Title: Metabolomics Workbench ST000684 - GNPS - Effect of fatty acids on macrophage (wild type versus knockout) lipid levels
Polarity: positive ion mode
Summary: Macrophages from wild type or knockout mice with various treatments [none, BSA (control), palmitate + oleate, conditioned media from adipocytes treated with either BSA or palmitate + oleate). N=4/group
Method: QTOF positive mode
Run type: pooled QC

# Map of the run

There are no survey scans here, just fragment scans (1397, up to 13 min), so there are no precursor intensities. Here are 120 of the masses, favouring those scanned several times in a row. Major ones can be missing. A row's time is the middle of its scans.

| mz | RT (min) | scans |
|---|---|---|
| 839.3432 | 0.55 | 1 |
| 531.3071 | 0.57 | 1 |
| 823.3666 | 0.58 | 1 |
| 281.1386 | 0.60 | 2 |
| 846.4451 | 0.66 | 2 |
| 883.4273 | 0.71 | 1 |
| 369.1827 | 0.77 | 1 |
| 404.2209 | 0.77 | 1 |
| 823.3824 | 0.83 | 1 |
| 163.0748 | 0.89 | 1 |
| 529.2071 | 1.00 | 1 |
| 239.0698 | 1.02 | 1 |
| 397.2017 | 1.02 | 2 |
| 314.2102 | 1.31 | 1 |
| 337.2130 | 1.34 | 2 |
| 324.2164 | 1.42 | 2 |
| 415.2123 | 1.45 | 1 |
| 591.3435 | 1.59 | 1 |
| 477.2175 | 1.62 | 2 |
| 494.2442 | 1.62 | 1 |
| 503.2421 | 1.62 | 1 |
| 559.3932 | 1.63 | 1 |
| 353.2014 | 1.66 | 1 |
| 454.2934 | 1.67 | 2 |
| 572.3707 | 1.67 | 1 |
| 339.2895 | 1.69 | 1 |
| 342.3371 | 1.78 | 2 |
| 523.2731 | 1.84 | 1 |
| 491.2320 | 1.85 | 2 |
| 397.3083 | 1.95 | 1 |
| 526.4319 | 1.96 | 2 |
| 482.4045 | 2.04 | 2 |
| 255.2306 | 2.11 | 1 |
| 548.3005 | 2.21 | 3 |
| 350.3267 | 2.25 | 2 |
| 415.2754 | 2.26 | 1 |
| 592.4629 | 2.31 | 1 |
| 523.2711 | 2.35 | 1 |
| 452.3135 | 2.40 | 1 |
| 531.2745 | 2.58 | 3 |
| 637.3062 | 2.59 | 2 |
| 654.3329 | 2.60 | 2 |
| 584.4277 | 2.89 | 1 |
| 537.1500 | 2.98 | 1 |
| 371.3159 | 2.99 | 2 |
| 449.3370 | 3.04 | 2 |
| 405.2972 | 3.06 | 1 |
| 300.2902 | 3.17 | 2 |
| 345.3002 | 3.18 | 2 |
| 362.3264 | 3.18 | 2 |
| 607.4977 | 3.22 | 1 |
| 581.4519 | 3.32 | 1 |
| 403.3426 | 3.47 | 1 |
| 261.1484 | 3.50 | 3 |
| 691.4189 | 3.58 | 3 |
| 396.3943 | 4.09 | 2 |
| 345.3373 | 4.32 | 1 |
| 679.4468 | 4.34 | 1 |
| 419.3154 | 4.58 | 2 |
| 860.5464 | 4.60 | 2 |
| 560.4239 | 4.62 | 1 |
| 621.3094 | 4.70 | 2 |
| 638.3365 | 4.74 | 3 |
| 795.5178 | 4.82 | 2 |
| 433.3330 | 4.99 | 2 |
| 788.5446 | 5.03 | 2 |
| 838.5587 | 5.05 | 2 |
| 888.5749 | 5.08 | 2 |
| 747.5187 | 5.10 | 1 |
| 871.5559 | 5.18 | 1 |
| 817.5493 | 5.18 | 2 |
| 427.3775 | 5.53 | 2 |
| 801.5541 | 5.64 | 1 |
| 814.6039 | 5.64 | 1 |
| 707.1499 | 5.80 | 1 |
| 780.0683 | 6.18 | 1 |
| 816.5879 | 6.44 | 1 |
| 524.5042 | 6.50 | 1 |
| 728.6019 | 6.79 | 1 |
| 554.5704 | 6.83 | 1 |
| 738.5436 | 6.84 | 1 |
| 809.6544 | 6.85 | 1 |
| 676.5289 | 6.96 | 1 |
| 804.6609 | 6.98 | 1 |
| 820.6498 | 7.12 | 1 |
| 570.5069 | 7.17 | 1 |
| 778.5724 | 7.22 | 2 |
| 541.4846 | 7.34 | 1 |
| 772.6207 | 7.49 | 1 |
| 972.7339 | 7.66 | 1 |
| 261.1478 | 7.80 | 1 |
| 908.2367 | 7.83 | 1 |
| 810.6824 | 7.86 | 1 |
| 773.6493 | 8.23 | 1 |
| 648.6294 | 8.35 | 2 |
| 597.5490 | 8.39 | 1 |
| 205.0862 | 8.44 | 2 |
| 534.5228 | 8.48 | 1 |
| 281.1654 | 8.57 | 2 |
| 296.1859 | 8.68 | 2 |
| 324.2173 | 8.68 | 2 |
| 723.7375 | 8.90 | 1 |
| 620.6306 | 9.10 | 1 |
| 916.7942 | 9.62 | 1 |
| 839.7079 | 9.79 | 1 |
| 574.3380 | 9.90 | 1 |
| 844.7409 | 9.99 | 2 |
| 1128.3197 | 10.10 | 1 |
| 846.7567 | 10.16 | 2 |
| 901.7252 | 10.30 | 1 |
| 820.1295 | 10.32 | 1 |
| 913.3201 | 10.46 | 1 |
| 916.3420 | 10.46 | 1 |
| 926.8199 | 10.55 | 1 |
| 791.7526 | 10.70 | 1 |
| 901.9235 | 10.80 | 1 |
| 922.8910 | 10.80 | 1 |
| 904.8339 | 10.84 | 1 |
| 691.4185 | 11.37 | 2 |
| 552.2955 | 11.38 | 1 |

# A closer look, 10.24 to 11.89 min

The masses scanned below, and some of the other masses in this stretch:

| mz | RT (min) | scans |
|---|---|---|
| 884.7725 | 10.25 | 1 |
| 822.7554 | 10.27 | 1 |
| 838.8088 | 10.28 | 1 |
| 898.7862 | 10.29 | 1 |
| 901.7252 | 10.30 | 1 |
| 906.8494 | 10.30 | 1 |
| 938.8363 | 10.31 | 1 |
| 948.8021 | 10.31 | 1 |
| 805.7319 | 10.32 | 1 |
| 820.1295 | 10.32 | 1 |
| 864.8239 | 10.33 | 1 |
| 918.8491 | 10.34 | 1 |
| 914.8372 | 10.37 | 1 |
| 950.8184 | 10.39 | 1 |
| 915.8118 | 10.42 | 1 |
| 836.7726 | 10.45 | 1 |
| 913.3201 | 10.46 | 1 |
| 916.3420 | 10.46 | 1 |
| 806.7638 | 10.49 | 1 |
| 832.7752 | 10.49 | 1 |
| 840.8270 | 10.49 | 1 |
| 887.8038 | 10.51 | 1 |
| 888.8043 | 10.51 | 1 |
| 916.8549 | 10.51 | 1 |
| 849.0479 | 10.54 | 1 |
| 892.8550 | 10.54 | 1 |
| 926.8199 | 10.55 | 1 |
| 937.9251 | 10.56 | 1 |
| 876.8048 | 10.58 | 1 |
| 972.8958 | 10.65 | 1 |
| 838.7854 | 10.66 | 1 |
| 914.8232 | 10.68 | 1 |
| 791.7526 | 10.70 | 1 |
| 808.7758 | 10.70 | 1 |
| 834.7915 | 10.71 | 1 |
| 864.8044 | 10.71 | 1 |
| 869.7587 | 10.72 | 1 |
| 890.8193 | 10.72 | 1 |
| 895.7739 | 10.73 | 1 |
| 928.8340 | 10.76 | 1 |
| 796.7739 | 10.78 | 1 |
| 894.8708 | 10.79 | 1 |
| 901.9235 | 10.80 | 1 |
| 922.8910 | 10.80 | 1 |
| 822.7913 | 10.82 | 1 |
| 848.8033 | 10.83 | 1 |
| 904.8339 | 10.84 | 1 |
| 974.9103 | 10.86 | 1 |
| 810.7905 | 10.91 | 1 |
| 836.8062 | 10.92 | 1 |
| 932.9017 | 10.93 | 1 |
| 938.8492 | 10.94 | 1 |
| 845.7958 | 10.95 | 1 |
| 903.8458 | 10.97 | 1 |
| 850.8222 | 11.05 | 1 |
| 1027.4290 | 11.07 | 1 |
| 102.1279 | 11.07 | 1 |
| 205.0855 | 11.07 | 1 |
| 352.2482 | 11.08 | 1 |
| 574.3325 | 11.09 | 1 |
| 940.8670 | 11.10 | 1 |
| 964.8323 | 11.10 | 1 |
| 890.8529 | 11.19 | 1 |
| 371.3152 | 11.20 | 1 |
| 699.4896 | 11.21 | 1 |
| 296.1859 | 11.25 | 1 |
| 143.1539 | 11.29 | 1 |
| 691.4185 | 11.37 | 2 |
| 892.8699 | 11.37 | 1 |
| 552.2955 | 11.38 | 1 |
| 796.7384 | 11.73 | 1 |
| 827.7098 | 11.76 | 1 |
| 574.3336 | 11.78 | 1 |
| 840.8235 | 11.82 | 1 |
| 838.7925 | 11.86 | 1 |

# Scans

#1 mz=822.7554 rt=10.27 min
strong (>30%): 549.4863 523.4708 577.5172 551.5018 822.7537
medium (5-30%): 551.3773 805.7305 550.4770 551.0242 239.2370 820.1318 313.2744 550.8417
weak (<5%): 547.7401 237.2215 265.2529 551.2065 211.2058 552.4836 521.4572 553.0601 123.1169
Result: Level 3: TG 48:1 | C51H96O6 | [M+NH4]+. Only the total of carbons and double bonds is known.
Peak formulas, by exact mass:
239.2370: C16H31O+
313.2744: C19H37O3+
523.4708: C33H63O4+
549.4863: C35H65O4+
551.5018: C35H67O4+
577.5172: C37H69O4+
805.7305: C51H97O6+ (NH3 lost)
822.7537: precursor

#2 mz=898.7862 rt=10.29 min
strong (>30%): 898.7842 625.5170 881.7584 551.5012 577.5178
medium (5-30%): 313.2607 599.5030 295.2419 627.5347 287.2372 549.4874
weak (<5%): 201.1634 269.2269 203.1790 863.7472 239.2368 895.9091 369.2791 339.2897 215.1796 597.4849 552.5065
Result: The ion is C57H104NO6+. Likely class: Glycerolipids.
Peak formulas, by exact mass:
201.1634: C15H21+
203.1790: C15H23+
239.2368: C16H31O+
269.2269: C20H29+
287.2372: C20H31O+
295.2419: C22H31+
339.2897: C21H39O3+
369.2791: C25H37O2+
549.4874: C35H65O4+
551.5012: C35H67O4+
577.5178: C37H69O4+
599.5030: C39H67O4+
625.5170: C41H69O4+
627.5347: C41H71O4+
863.7472: C57H99O5+ (H2O + NH3 lost)
881.7584: C57H101O6+ (NH3 lost)
898.7842: precursor

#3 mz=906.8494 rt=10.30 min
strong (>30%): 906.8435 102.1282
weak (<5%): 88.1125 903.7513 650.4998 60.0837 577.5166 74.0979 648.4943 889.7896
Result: Best ion formula, uncertain: C57H112NO6+. Likely class: Glycerolipids.

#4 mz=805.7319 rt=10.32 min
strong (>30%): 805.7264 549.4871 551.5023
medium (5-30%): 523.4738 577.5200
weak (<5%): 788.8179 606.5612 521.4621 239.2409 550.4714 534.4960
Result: Appears at about the same time as scan 1, and the two masses fit one molecule, C51H96O6, as [M+NH4]+ there and [M+H]+ here. That would make the ion C51H97O6+.
Peak formulas, by exact mass:
523.4738: C33H63O4+
549.4871: C35H65O4+
551.5023: C35H67O4+
577.5200: C37H69O4+
805.7264: precursor

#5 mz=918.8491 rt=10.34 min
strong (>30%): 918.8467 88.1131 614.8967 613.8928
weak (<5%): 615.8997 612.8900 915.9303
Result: Best ion formula, uncertain: C58H112NO6+.

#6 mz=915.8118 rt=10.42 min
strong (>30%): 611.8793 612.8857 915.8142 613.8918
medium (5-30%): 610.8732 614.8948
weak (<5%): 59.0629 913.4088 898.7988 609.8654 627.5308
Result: Best ion formula, uncertain: C57H107N2O6+. This ion alone may not settle the call. Much of the strong signal is not assigned to this ion.

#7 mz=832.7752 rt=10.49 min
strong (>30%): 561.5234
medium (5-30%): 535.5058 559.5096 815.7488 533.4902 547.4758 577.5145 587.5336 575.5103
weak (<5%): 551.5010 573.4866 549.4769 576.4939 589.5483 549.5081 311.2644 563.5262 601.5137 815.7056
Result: Ion C53H102NO5+, likely [M+NH4]+ of C53H98O5; structure open.
Peak formulas, by exact mass:
533.4902: C35H65O3+
535.5058: C35H67O3+
547.4758: C35H63O4+
551.5010: C35H67O4+
559.5096: C37H67O3+
561.5234: C37H69O3+
815.7488: C53H99O5+ (NH3 lost)

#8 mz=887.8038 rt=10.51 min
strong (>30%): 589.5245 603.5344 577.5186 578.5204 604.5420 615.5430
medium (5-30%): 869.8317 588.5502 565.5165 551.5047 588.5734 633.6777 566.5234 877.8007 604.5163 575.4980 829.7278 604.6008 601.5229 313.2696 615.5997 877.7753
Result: Best ion formula, uncertain: C57H107O6+.

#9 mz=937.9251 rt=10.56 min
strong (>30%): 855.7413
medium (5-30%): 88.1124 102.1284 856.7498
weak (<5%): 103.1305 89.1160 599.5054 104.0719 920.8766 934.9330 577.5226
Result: By mass alone: 102.1284 C6H16N+, 88.1124 C5H14N+.

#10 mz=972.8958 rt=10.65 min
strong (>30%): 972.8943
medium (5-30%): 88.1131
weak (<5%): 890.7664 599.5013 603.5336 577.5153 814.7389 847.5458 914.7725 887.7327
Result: Best ion formula, uncertain: C62H118NO6+.
Peak formulas, by exact mass:
603.5336: C39H71O4+
972.8943: precursor

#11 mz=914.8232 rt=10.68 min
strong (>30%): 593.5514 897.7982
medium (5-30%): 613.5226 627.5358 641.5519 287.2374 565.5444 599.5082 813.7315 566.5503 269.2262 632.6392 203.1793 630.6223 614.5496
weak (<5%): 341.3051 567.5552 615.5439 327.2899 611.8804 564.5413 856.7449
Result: Best ion formula, uncertain: C58H108NO6+.
Peak formulas, by exact mass:
203.1793: C15H23+
269.2262: C20H29+
287.2374: C20H31O+
327.2899: C20H39O3+
341.3051: C21H41O3+
566.5503: C36H72NO3+
593.5514: C38H73O4+
613.5226: C40H69O4+
614.5496: C40H72NO3+
627.5358: C41H71O4+
630.6223: C42H80NO2+
641.5519: C42H73O4+
813.7315: C53H97O5+ (C5H11NO lost)

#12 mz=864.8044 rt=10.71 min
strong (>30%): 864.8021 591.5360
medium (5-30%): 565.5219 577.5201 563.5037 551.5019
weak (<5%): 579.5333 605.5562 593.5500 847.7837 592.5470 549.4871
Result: triacylglycerol; TG 51:1; C54H102O6; [M+NH4]+.
Peak formulas, by exact mass:
551.5019: C35H67O4+
563.5037: C36H67O4+
565.5219: C36H69O4+
577.5201: C37H69O4+
579.5333: C37H71O4+
591.5360: C38H71O4+
593.5500: C38H73O4+
864.8021: precursor

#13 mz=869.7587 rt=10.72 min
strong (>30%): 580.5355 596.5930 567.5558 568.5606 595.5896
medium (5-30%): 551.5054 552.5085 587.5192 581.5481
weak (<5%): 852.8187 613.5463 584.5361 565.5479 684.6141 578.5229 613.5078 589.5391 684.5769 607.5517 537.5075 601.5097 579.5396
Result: Comes out with scan 12, and together they fit one molecule, C54H102O6, as [M+NH4]+ there and [M+Na]+ here. So this ion is probably C54H102NaO6+.

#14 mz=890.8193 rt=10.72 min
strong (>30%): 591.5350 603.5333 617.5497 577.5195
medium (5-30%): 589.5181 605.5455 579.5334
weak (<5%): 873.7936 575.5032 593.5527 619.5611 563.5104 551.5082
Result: Lipid: TG 53:2 (C56H104O6, [M+NH4]+).
Peak formulas, by exact mass:
577.5195: C37H69O4+
579.5334: C37H71O4+
589.5181: C38H69O4+
591.5350: C38H71O4+
603.5333: C39H71O4+
617.5497: C40H73O4+
873.7936: C56H105O6+ (NH3 lost)

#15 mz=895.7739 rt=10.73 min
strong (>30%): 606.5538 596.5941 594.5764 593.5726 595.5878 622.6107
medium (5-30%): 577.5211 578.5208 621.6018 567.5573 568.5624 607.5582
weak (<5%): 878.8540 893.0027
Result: Elutes with scan 14, and together they fit one molecule, C56H104O6, as [M+NH4]+ there and [M+Na]+ here. So this ion is probably C56H104NaO6+.

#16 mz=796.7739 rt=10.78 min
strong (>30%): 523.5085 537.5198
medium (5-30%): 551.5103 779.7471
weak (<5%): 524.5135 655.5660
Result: Ion C50H102NO5+, likely [M+NH4]+ of C50H98O5; structure open. Likely class: Glycerolipids.
Peak formulas, by exact mass:
523.5085: C34H67O3+
779.7471: C50H99O5+ (NH3 lost)

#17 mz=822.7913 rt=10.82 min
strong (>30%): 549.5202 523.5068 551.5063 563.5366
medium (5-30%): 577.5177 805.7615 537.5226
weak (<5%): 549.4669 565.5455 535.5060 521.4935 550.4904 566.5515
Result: The ion is C52H104NO5+. Likely class: Glycerolipids.
Peak formulas, by exact mass:
523.5068: C34H67O3+
537.5226: C35H69O3+
551.5063: C35H67O4+
563.5366: C37H71O3+
805.7615: C52H101O5+ (NH3 lost)

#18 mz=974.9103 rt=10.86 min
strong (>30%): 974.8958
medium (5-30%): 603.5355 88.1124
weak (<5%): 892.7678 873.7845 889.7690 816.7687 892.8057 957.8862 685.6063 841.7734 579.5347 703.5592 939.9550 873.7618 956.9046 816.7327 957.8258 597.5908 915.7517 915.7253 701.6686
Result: The ion is C62H120NO6+.

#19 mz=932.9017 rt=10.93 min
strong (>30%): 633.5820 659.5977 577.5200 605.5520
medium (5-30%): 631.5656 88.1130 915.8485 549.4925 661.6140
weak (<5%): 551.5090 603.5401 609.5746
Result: Best ion formula, uncertain: C60H118NO5+. This ion alone may not settle the call.
Peak formulas, by exact mass:
88.1130: C5H14N+
577.5200: C37H69O4+
605.5520: C39H73O4+
633.5820: C41H77O4+
661.6140: C43H81O4+

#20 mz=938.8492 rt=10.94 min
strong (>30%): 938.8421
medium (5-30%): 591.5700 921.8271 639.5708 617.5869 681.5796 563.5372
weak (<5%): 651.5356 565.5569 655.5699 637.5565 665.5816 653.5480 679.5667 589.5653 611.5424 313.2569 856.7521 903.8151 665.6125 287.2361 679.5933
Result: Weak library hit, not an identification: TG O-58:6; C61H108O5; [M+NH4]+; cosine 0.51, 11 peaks. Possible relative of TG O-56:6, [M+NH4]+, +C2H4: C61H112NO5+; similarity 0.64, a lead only.

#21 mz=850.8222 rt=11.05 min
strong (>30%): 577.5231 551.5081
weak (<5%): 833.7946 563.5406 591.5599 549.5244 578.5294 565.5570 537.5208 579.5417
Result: Best ion formula, uncertain: C54H108NO5+.

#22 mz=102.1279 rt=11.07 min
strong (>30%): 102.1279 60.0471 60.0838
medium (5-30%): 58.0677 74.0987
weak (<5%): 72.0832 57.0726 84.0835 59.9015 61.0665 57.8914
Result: Best ion formula, uncertain: C6H16N+. May be an in-source fragment.

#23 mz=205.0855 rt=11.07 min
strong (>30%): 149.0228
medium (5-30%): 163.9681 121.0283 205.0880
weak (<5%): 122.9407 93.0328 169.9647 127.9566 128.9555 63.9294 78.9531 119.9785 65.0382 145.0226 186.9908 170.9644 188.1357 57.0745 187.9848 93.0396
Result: Likely Monobutyl phthalate, CCCCOC(=O)c1ccccc1C(=O)O or a close isomer (C12H14O4, [M+H-H2O]+). Likely class: Benzene and substituted derivatives.
Possible structures for C12H14O4 [M+H-H2O]+ (probability):
Monobutyl phthalate, CCCCOC(=O)c1ccccc1C(=O)O 40%
not listed 60%
Peak formulas, by exact mass:
93.0328: C6H5O+ (C6H8O2 lost)
121.0283: C7H5O2+ (C5H8O lost)
149.0228: C8H5O3+ (C4H8 lost)
205.0880: precursor

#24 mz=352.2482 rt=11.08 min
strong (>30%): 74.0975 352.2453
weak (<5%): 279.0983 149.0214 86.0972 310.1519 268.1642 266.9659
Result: The ion is C20H34NO4+. A better scan would help confirm this.

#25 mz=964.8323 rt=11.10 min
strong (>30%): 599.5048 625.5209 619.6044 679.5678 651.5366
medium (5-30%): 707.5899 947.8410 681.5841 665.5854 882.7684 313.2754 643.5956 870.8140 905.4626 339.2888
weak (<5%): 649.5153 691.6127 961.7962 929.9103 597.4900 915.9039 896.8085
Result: Ion C62H110NO6+, likely [M+NH4]+ of C62H106O6; structure open. Likely class: Glycerolipids.
Peak formulas, by exact mass:
313.2754: C19H37O3+
339.2888: C21H39O3+
597.4900: C39H65O4+
599.5048: C39H67O4+
619.6044: C41H79O3+
625.5209: C41H69O4+
649.5153: C43H69O4+
651.5366: C43H71O4+
665.5854: C45H77O3+
679.5678: C45H75O4+
681.5841: C45H77O4+
882.7684: C60H100NO3+
896.8085: C58H106NO5+ (C4H4O lost)

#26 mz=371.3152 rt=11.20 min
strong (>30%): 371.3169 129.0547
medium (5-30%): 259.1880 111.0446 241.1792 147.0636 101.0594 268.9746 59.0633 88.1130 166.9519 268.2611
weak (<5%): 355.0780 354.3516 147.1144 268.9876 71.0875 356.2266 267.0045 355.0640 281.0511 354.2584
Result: Best ion formula, uncertain: C22H43O4+. A better scan would help confirm this.
Peak formulas, by exact mass:
101.0594: C5H9O2+
111.0446: C6H7O2+
129.0547: C6H9O3+
241.1792: C14H25O3+ (C8H18O lost)
371.3169: precursor

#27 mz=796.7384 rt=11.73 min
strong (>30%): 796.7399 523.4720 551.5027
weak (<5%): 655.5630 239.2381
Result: Ion C49H98NO6+, likely [M+NH4]+ of C49H94O6; structure open. Likely class: Glycerolipids.
Peak formulas, by exact mass:
523.4720: C33H63O4+
551.5027: C35H67O4+
796.7399: precursor

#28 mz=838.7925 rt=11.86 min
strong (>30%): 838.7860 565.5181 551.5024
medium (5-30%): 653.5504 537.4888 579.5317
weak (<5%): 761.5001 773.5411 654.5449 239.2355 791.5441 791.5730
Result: Best ion formula, uncertain: C52H104NO6+.
Peak formulas, by exact mass:
537.4888: C34H65O4+
551.5024: C35H67O4+
565.5181: C36H69O4+
579.5317: C37H71O4+
838.7860: precursor

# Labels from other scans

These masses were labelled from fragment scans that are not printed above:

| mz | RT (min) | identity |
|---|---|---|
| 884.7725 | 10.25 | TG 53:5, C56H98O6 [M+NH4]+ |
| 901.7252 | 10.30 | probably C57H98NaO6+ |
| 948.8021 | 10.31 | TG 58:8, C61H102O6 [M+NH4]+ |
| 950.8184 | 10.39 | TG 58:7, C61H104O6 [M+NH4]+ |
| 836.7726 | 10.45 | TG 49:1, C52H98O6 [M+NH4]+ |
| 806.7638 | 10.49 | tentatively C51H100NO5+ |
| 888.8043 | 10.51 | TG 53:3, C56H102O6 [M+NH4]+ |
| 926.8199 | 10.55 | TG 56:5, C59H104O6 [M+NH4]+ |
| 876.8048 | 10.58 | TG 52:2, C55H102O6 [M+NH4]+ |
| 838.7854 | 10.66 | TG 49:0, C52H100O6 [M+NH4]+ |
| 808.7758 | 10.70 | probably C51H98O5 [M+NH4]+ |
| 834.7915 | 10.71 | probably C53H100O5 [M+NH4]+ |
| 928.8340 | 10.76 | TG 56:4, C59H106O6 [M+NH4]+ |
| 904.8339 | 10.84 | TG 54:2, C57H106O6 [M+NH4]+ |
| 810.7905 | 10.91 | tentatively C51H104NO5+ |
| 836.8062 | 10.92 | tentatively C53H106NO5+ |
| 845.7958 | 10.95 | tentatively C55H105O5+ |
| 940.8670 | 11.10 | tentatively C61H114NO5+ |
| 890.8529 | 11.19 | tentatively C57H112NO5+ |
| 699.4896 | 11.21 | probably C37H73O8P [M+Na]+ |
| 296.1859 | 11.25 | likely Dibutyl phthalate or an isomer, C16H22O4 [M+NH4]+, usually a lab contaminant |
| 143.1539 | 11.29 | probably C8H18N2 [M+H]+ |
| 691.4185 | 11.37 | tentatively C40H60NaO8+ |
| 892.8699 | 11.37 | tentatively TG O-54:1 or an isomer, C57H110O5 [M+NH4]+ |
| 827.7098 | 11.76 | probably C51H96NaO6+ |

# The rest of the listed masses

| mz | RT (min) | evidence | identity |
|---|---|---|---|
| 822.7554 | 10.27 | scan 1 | TG 48:1, C51H96O6 [M+NH4]+ |
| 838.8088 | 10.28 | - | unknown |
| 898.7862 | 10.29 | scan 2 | C57H104NO6+ |
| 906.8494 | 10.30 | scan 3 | tentatively C57H112NO6+ |
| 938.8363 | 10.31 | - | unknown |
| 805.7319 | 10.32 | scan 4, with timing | probably [M+H]+ of the molecule that gives 822.7554 (TG 48:1) |
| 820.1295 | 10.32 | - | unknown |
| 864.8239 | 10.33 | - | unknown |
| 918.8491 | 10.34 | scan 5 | tentatively C58H112NO6+ |
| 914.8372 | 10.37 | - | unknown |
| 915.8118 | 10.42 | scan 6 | tentatively C57H107N2O6+ (the spectrum may be mixed) |
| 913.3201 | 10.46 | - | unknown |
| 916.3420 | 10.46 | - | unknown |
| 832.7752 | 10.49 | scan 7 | probably C53H98O5 [M+NH4]+ |
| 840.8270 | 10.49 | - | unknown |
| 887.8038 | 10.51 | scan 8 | tentatively C57H107O6+ |
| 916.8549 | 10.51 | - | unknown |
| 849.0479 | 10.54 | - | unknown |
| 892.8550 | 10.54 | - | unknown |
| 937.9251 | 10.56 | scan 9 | unknown |
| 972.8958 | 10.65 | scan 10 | tentatively C62H118NO6+ |
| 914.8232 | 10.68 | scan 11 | tentatively C58H108NO6+ |
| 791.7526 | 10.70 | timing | probably [M+H]+ of the molecule that gives 808.7758 (C51H98O5) |
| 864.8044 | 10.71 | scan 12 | TG 51:1, C54H102O6 [M+NH4]+ |
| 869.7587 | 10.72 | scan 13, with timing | probably [M+Na]+ of the molecule that gives 864.8044 (TG 51:1) |
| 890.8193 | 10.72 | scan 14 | TG 53:2, C56H104O6 [M+NH4]+ |
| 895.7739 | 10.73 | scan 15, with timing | probably [M+Na]+ of the molecule that gives 890.8193 (TG 53:2) |
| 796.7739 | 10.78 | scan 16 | probably C50H98O5 [M+NH4]+ |
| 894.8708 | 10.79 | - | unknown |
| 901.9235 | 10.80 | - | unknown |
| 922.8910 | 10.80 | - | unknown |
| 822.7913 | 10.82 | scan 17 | C52H104NO5+ |
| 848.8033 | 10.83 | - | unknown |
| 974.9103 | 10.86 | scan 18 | probably C62H120NO6+ |
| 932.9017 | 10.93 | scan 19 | tentatively C60H118NO5+ |
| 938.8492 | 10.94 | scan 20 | unknown |
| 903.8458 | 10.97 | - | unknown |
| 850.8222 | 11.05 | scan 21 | tentatively C54H108NO5+ |
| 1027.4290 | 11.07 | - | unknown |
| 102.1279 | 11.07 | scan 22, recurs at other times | tentatively C6H16N+ (perhaps background, or a peak's tail) |
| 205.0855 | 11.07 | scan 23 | likely Monobutyl phthalate or an isomer, C12H14O4 [M+H-H2O]+, usually a lab contaminant |
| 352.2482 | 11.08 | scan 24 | probably C20H34NO4+ |
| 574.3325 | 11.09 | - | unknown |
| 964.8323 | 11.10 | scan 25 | probably C62H106O6 [M+NH4]+ |
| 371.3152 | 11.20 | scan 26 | tentatively C22H43O4+ |
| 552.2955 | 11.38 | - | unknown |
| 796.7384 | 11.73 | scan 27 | probably C49H94O6 [M+NH4]+ |
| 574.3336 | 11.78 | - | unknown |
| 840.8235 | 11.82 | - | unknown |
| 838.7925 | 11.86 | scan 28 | tentatively C52H104NO6+ |

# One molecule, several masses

- At 10.27 min, 2 masses probably come from one molecule, TG 48:1 (C51H96O6): 822.7554 [M+NH4]+ and 805.7319 [M+H]+.
- At 10.70 min, 2 masses probably come from one molecule, C51H98O5: 808.7758 [M+NH4]+ and 791.7526 [M+H]+.
- At 10.71 min, 2 masses probably come from one molecule, TG 51:1 (C54H102O6): 864.8044 [M+NH4]+ and 869.7587 [M+Na]+.
- At 10.72 min, 2 masses probably come from one molecule, TG 53:2 (C56H104O6): 890.8193 [M+NH4]+ and 895.7739 [M+Na]+.